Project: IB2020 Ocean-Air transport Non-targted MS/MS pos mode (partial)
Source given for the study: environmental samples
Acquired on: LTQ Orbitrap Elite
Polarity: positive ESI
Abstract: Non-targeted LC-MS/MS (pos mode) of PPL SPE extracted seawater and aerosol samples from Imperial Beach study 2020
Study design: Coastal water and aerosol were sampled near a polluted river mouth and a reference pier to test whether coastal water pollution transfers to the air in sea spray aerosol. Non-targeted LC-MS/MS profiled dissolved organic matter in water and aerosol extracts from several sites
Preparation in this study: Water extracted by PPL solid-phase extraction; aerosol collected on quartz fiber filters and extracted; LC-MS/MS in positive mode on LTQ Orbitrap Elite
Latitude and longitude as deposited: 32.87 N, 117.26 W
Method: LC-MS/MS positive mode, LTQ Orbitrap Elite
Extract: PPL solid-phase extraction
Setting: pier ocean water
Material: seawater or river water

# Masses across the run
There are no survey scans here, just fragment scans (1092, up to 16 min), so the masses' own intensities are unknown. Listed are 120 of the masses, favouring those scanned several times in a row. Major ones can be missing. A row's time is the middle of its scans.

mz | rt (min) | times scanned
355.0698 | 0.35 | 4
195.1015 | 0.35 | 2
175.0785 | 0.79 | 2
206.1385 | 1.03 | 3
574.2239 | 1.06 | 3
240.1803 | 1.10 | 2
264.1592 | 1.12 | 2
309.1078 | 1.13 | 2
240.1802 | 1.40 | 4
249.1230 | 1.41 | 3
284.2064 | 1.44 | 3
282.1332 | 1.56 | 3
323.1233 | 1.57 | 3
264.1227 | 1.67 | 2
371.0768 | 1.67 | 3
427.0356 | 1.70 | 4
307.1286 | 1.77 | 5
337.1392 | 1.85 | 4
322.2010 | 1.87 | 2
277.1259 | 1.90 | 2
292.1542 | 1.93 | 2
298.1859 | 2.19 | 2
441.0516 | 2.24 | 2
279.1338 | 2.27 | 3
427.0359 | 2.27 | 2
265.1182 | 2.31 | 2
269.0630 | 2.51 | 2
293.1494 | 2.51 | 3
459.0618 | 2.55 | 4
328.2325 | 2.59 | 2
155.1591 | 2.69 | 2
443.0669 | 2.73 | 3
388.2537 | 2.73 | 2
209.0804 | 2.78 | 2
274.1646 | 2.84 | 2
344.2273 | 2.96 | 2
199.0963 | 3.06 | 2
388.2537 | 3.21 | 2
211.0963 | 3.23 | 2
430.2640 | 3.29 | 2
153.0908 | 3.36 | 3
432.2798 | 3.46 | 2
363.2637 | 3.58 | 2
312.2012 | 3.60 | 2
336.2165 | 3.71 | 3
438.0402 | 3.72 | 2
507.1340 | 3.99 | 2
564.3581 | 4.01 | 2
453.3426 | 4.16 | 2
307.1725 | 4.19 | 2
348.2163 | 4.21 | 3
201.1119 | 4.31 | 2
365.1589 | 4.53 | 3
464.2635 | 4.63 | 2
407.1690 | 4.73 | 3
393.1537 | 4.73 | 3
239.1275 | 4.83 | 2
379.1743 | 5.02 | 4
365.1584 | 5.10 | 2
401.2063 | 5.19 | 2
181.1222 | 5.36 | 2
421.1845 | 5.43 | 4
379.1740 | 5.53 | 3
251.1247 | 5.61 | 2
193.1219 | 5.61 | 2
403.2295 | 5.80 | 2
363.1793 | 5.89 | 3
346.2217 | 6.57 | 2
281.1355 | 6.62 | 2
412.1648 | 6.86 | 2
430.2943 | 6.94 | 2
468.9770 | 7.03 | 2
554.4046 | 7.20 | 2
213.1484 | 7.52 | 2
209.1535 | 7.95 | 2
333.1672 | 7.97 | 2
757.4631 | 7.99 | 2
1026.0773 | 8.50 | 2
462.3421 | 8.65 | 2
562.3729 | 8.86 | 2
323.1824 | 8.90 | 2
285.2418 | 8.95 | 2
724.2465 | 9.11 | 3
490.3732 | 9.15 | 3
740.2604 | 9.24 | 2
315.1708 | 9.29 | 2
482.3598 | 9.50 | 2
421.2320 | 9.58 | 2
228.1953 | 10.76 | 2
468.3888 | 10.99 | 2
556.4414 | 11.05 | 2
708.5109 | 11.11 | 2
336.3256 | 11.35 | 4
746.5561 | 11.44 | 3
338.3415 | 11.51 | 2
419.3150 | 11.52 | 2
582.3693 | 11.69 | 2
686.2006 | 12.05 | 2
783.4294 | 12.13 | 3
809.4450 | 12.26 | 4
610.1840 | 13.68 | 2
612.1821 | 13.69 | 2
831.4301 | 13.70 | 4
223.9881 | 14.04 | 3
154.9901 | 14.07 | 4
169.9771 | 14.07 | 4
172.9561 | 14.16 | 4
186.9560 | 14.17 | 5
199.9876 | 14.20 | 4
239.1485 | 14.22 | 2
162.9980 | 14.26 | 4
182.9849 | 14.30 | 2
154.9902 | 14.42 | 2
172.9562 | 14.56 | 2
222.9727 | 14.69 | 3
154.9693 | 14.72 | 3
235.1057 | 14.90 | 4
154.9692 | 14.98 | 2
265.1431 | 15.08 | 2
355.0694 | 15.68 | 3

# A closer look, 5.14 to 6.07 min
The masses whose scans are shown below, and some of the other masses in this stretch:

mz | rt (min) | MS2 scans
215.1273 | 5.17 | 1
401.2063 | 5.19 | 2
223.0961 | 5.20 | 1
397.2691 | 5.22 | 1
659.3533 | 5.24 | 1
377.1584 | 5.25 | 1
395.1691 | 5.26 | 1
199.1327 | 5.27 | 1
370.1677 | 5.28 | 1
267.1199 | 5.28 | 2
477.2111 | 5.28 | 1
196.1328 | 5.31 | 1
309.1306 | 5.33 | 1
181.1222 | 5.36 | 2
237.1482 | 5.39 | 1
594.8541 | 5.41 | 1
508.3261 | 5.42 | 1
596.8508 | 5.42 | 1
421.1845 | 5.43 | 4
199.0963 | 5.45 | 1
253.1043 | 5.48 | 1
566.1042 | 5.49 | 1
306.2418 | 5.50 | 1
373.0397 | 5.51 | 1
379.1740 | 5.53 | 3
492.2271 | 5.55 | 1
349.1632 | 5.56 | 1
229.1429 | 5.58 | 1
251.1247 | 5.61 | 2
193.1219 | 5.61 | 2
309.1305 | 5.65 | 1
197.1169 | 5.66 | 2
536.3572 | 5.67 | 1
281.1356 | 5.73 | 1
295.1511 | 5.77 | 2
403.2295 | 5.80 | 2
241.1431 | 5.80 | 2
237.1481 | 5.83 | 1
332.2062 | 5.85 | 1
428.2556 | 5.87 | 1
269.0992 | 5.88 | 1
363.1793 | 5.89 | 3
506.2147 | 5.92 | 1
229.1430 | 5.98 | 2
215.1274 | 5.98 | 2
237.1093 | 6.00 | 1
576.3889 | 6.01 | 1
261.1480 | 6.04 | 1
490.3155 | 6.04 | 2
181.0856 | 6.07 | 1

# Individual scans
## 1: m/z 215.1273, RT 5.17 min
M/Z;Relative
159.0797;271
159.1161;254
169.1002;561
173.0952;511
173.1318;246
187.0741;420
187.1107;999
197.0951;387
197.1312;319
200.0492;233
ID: Ion formula probably C11H19O4+. This ion alone may not settle the call.

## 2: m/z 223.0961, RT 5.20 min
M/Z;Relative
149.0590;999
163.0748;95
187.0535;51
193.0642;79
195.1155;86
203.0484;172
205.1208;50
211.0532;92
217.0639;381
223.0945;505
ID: The ion is C12H15O4+. A better scan would help confirm this.
Assigned peaks: 149.0590 C9H9O2+ (C3H6O2 lost) | 163.0748 C10H11O2+ (C2H4O2 lost) | 223.0945 C12H15O4+ (precursor)

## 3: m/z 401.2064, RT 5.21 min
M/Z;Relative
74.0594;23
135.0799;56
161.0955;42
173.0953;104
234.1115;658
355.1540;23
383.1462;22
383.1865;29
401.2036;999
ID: Likely formula C22H28N2O5 ([M+H]+, ion C22H29N2O5+). A better scan would help confirm this.
Assigned peaks: 135.0799 C9H11O+ | 161.0955 C11H13O+ | 173.0953 C12H13O+ | 234.1115 C13H16NO3+ | 401.2036 C22H29N2O5+ (precursor)
Chance of each structure for C22H28N2O5 [M+H]+: CC(Cc1ccc(OCC2CNC(=O)O2)cc1)NCC(O)COc1ccccc1 (in silico) 0.16 | something else 0.84

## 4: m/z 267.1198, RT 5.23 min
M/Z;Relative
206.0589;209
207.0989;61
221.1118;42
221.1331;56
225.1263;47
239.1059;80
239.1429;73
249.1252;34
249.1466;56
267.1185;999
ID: Reads as calcium adduct ion (CaC12H23N2S+).

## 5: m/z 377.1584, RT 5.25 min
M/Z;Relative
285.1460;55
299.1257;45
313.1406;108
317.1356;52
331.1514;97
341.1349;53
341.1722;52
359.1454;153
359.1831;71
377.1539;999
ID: Neutral losses: CH2O2 to 331.1514, C2H4O2 to 317.1356, CH2O2 + H2O to 313.1406.

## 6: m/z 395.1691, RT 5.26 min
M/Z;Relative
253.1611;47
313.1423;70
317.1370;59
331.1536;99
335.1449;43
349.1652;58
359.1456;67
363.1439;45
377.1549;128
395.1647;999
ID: Neutral losses: 2 H2O to 359.1456.

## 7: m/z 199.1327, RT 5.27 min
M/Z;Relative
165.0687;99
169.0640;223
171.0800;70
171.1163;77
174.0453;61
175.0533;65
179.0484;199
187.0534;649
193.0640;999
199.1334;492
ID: The ion is C11H19O3+. This ion alone may not settle the call.

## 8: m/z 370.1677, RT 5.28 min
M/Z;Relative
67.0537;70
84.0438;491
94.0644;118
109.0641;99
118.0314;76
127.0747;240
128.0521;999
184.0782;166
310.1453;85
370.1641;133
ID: Likely formula C18H27NO5S ([M+H]+, ion C18H28NO5S+).
Assigned peaks: 67.0537 C5H7+ | 84.0438 C4H6NO+ | 94.0644 C6H8N+ | 109.0641 C7H9O+ | 118.0314 C4H8NOS+ | 127.0747 C7H11O2+ | 128.0521 C6H10NS+ | 184.0782 C9H14NOS+ | 310.1453 C16H24NO3S+ (C2H4O2 lost) | 370.1641 C18H28NO5S+ (precursor)

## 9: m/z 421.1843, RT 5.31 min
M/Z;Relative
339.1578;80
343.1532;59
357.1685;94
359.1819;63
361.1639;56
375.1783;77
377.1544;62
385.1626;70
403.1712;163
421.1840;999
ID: Likely formula C22H28O8 ([M+H]+, ion C22H29O8+).
Assigned peaks: 339.1578 C21H23O4+ | 343.1532 C20H23O5+ (C2H6O3 lost) | 357.1685 C21H25O5+ (CH2O2 + H2O lost) | 361.1639 C20H25O6+ (C2H4O2 lost) | 375.1783 C21H27O6+ (CH2O2 lost) | 385.1626 C22H25O6+ (2 H2O lost) | 421.1840 C22H29O8+ (precursor)

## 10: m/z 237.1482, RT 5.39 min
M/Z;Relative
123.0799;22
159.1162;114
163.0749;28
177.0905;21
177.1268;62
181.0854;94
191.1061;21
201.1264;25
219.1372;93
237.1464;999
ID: The ion is C14H21O3+.
Assigned peaks: 123.0799 C8H11O+ | 159.1162 C12H15+ (C2H6O3 lost) | 163.0749 C10H11O2+ (C4H10O lost) | 177.0905 C11H13O2+ (C3H8O lost) | 177.1268 C12H17O+ (C2H4O2 lost) | 181.0854 C10H13O3+ (C4H8 lost) | 191.1061 C12H15O2+ (C2H6O lost) | 201.1264 C14H17O+ (2 H2O lost) | 219.1372 C14H19O2+ (H2O lost) | 237.1464 C14H21O3+ (precursor)

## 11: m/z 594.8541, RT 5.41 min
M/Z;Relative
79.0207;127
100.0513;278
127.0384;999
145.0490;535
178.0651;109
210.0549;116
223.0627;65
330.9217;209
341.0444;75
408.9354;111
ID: Small ions: 145.0490 C6H9O4+, 127.0384 C6H7O3+.

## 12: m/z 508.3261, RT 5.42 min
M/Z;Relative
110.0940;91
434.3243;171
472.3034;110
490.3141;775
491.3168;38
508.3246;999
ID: The ion is C28H46NO7+.
Assigned peaks: 434.3243 C26H44NO4+ (C2H2O3 lost) | 472.3034 C28H42NO5+ (2 H2O lost) | 490.3141 C28H44NO6+ (H2O lost) | 508.3246 C28H46NO7+ (precursor)

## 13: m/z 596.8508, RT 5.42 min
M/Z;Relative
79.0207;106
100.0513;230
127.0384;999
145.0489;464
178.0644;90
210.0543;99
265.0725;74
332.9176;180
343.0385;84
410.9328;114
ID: Small ions: 145.0489 C6H9O4+, 127.0384 C6H7O3+.

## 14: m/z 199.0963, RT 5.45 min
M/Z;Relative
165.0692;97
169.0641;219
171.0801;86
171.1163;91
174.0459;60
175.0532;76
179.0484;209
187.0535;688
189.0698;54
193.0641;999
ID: The ion is C10H15O4+. A better scan would help confirm this.

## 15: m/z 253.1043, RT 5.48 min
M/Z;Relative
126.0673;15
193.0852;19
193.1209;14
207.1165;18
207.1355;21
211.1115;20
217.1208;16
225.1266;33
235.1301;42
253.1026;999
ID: Ion formula probably C11H18NaO5+. The call may need more than this one scan.

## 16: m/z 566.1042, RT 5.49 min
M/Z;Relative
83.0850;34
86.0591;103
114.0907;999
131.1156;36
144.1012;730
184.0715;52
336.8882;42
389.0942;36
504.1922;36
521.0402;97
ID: Small ions: 144.1012 C7H14NO2+, 114.0907 C6H12NO+, 86.0591 C4H8NO+.

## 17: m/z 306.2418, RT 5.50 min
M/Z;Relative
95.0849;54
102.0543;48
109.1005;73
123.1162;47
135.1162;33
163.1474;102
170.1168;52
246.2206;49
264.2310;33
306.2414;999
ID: The ion is C19H32NO2+.
Assigned peaks: 95.0849 C7H11+ | 102.0543 C4H8NO2+ | 109.1005 C8H13+ | 123.1162 C9H15+ | 135.1162 C10H15+ | 163.1474 C12H19+ | 170.1168 C9H16NO2+ | 246.2206 C17H28N+ (C2H4O2 lost) | 264.2310 C17H30NO+ (C2H2O lost) | 306.2414 C19H32NO2+ (precursor)

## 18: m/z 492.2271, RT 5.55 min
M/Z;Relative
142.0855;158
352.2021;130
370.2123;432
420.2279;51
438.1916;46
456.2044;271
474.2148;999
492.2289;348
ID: Neutral losses: H2O to 474.2148, 2 H2O to 456.2044. Small ions: 142.0855 C7H12NO2+.

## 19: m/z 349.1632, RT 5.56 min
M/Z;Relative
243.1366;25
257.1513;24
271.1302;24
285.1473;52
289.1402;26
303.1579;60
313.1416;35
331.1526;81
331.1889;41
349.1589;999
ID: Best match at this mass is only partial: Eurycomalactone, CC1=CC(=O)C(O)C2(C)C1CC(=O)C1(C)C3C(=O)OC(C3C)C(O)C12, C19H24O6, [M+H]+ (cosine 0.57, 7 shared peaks). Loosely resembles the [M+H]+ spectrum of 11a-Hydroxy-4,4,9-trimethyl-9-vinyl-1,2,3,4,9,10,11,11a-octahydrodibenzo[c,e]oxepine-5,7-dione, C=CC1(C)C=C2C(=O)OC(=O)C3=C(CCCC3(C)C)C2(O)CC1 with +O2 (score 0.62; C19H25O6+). Formula candidates: C19H25O6+, score 0.84. Top candidate: [M+H]+ of C19H24O6. Assuming C19H25O6+: fragments: 331.1526 C19H23O5+, 313.1416 C19H21O4+, 303.1579 C18H23O4+, 285.1473 C18H21O3+, 257.1513 C17H21O2+, 243.1366 C16H19O2+. Neutral losses: H2O to 331.1526, 2 H2O to 313.1416, CH2O2 to 303.1579, CH2O2 + H2O to 285.1473.

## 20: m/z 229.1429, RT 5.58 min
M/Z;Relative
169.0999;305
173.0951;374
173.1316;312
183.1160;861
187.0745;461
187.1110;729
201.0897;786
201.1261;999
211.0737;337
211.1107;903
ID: Ion formula probably C12H21O4+. This ion alone may not settle the call.

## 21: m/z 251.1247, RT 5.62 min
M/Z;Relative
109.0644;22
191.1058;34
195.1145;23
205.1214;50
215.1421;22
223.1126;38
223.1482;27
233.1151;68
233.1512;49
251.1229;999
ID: Ion formula probably C12H20NaO4+. A better scan would help confirm this.

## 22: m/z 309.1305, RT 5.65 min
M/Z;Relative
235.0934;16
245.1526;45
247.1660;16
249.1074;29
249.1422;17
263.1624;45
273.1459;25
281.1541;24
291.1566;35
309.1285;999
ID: Ion formula probably C14H22NaO6+.

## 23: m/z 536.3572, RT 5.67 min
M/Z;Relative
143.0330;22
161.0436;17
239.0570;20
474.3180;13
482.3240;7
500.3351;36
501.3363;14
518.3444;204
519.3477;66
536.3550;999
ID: Ion formula probably C30H50NO7+.
Assigned peaks: 143.0330 C6H7O4+ | 161.0436 C6H9O5+ | 474.3180 C28H44NO5+ (C2H6O2 lost) | 500.3351 C30H46NO5+ (2 H2O lost) | 518.3444 C30H48NO6+ (H2O lost) | 536.3550 C30H50NO7+ (precursor)
Chance of each structure for C30H49NO7 [M+H]+: CNCCC(C)C(C)C(O)C1OC2CC3(O)C4=CC(=O)C5CC(O)C(O)CC5(C)C4CCC3(C)C2C1(C)O 0.10 | something else 0.90

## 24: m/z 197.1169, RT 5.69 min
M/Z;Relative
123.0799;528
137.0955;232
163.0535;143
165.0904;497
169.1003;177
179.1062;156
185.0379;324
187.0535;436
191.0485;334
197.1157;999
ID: Ion formula probably C11H17O3+.

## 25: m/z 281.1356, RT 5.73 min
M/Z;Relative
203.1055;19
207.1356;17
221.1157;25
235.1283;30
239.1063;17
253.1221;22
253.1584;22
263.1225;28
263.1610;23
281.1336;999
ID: Ion formula probably C13H22NaO5+. This ion alone may not settle the call.

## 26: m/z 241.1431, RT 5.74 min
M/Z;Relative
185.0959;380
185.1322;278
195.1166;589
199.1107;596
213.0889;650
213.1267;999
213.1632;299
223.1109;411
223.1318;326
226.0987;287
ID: The ion is C13H21O4+. A better scan would help confirm this.

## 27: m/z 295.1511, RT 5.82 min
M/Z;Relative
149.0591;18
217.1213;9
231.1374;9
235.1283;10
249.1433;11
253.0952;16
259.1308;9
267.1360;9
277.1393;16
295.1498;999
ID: Likely formula C14H24O5 ([M+Na]+, ion C14H24NaO5+).

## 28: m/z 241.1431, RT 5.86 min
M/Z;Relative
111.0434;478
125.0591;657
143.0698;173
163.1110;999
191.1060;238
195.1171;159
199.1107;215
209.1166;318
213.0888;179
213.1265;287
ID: Likely formula C13H20O4 ([M+H]+, ion C13H21O4+).
Assigned peaks: 111.0434 C6H7O2+ | 125.0591 C7H9O2+ | 143.0698 C7H11O3+ (C6H10O lost) | 163.1110 C11H15O+ (C2H6O3 lost) | 191.1060 C12H15O2+ | 209.1166 C12H17O3+ (CH4O lost)

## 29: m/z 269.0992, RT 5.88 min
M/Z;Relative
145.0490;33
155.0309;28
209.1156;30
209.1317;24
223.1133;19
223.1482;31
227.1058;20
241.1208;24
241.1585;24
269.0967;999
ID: Small ions: 145.0490 C6H9O4+.

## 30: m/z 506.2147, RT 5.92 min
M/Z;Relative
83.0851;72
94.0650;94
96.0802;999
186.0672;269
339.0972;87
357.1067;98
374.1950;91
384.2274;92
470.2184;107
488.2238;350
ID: Small ions: 96.0802 C6H10N+, 94.0650 C6H8N+, 83.0851 C6H11+.

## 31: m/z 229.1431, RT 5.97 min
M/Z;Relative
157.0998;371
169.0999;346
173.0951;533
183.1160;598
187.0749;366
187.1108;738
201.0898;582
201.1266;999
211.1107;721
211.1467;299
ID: The ion is C12H21O4+. A better scan would help confirm this.

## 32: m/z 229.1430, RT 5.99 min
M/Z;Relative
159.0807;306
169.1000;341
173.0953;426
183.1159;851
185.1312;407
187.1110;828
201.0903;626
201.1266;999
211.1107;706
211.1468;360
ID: The ion is C12H21O4+. A better scan would help confirm this.

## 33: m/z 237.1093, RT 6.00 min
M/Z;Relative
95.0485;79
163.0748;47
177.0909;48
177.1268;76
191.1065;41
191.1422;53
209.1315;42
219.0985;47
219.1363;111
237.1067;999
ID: The ion is C11H18NaO4+. This ion alone may not settle the call.

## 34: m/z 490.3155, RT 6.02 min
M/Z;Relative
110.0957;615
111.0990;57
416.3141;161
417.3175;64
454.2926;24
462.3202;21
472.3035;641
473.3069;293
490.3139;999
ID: Ion formula probably C28H44NO6+.
Assigned peaks: 110.0957 C7H12N+ | 416.3141 C26H42NO3+ (C2H2O3 lost) | 472.3035 C28H42NO5+ (H2O lost) | 490.3139 C28H44NO6+ (precursor)
Chance of each structure for C28H43NO6 [M+H]+: Borrelidin, CC1CC(C)CC(C)C(O)C(C#N)=CC=CCC(C2CCCC2C(=O)O)OC(=O)CC(O)C(C)C1 0.18 | something else 0.82

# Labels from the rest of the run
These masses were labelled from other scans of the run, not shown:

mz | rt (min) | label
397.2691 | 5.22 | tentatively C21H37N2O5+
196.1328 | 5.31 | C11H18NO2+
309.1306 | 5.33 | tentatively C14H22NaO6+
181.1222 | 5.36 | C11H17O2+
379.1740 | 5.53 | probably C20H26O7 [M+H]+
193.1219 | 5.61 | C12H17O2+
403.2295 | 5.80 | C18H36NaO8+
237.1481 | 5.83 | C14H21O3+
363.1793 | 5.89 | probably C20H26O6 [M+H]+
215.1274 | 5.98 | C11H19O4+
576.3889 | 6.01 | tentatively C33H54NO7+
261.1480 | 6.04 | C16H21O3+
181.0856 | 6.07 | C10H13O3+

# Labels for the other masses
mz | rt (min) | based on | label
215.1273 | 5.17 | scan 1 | tentatively C11H19O4+
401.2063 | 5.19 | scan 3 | probably C22H28N2O5 [M+H]+
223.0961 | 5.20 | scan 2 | probably C12H15O4+
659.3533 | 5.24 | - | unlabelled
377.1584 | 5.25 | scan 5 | unlabelled
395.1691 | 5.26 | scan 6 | unlabelled
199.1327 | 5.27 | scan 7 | probably C11H19O3+
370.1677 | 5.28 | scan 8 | probably C18H27NO5S [M+H]+
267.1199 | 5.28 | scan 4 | probably a calcium adduct ion
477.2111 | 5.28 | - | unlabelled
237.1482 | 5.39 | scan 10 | C14H21O3+
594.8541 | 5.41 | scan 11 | unlabelled
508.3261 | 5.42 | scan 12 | C28H46NO7+
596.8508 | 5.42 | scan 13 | unlabelled
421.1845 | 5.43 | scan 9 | probably C22H28O8 [M+H]+
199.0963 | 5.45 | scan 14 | probably C10H15O4+
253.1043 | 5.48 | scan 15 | tentatively C11H18NaO5+
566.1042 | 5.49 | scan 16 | unlabelled
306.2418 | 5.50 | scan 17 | C19H32NO2+
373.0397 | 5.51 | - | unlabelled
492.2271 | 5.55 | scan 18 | unlabelled
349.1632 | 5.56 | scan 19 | unlabelled
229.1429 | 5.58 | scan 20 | tentatively C12H21O4+
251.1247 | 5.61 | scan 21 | tentatively C12H20NaO4+
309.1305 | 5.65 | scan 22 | tentatively C14H22NaO6+
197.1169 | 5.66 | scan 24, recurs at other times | tentatively C11H17O3+ (perhaps background, or a peak's tail)
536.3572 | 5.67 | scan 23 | tentatively C30H50NO7+
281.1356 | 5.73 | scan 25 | tentatively C13H22NaO5+
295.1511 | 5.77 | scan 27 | probably C14H24O5 [M+Na]+
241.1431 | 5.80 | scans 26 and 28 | probably C13H20O4 [M+H]+
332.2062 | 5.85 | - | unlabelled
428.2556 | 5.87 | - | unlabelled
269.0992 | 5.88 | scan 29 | unlabelled
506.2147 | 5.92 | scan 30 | unlabelled
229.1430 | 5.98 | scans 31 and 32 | probably C12H21O4+
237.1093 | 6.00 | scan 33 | probably C11H18NaO4+
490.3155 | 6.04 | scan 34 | tentatively C28H44NO6+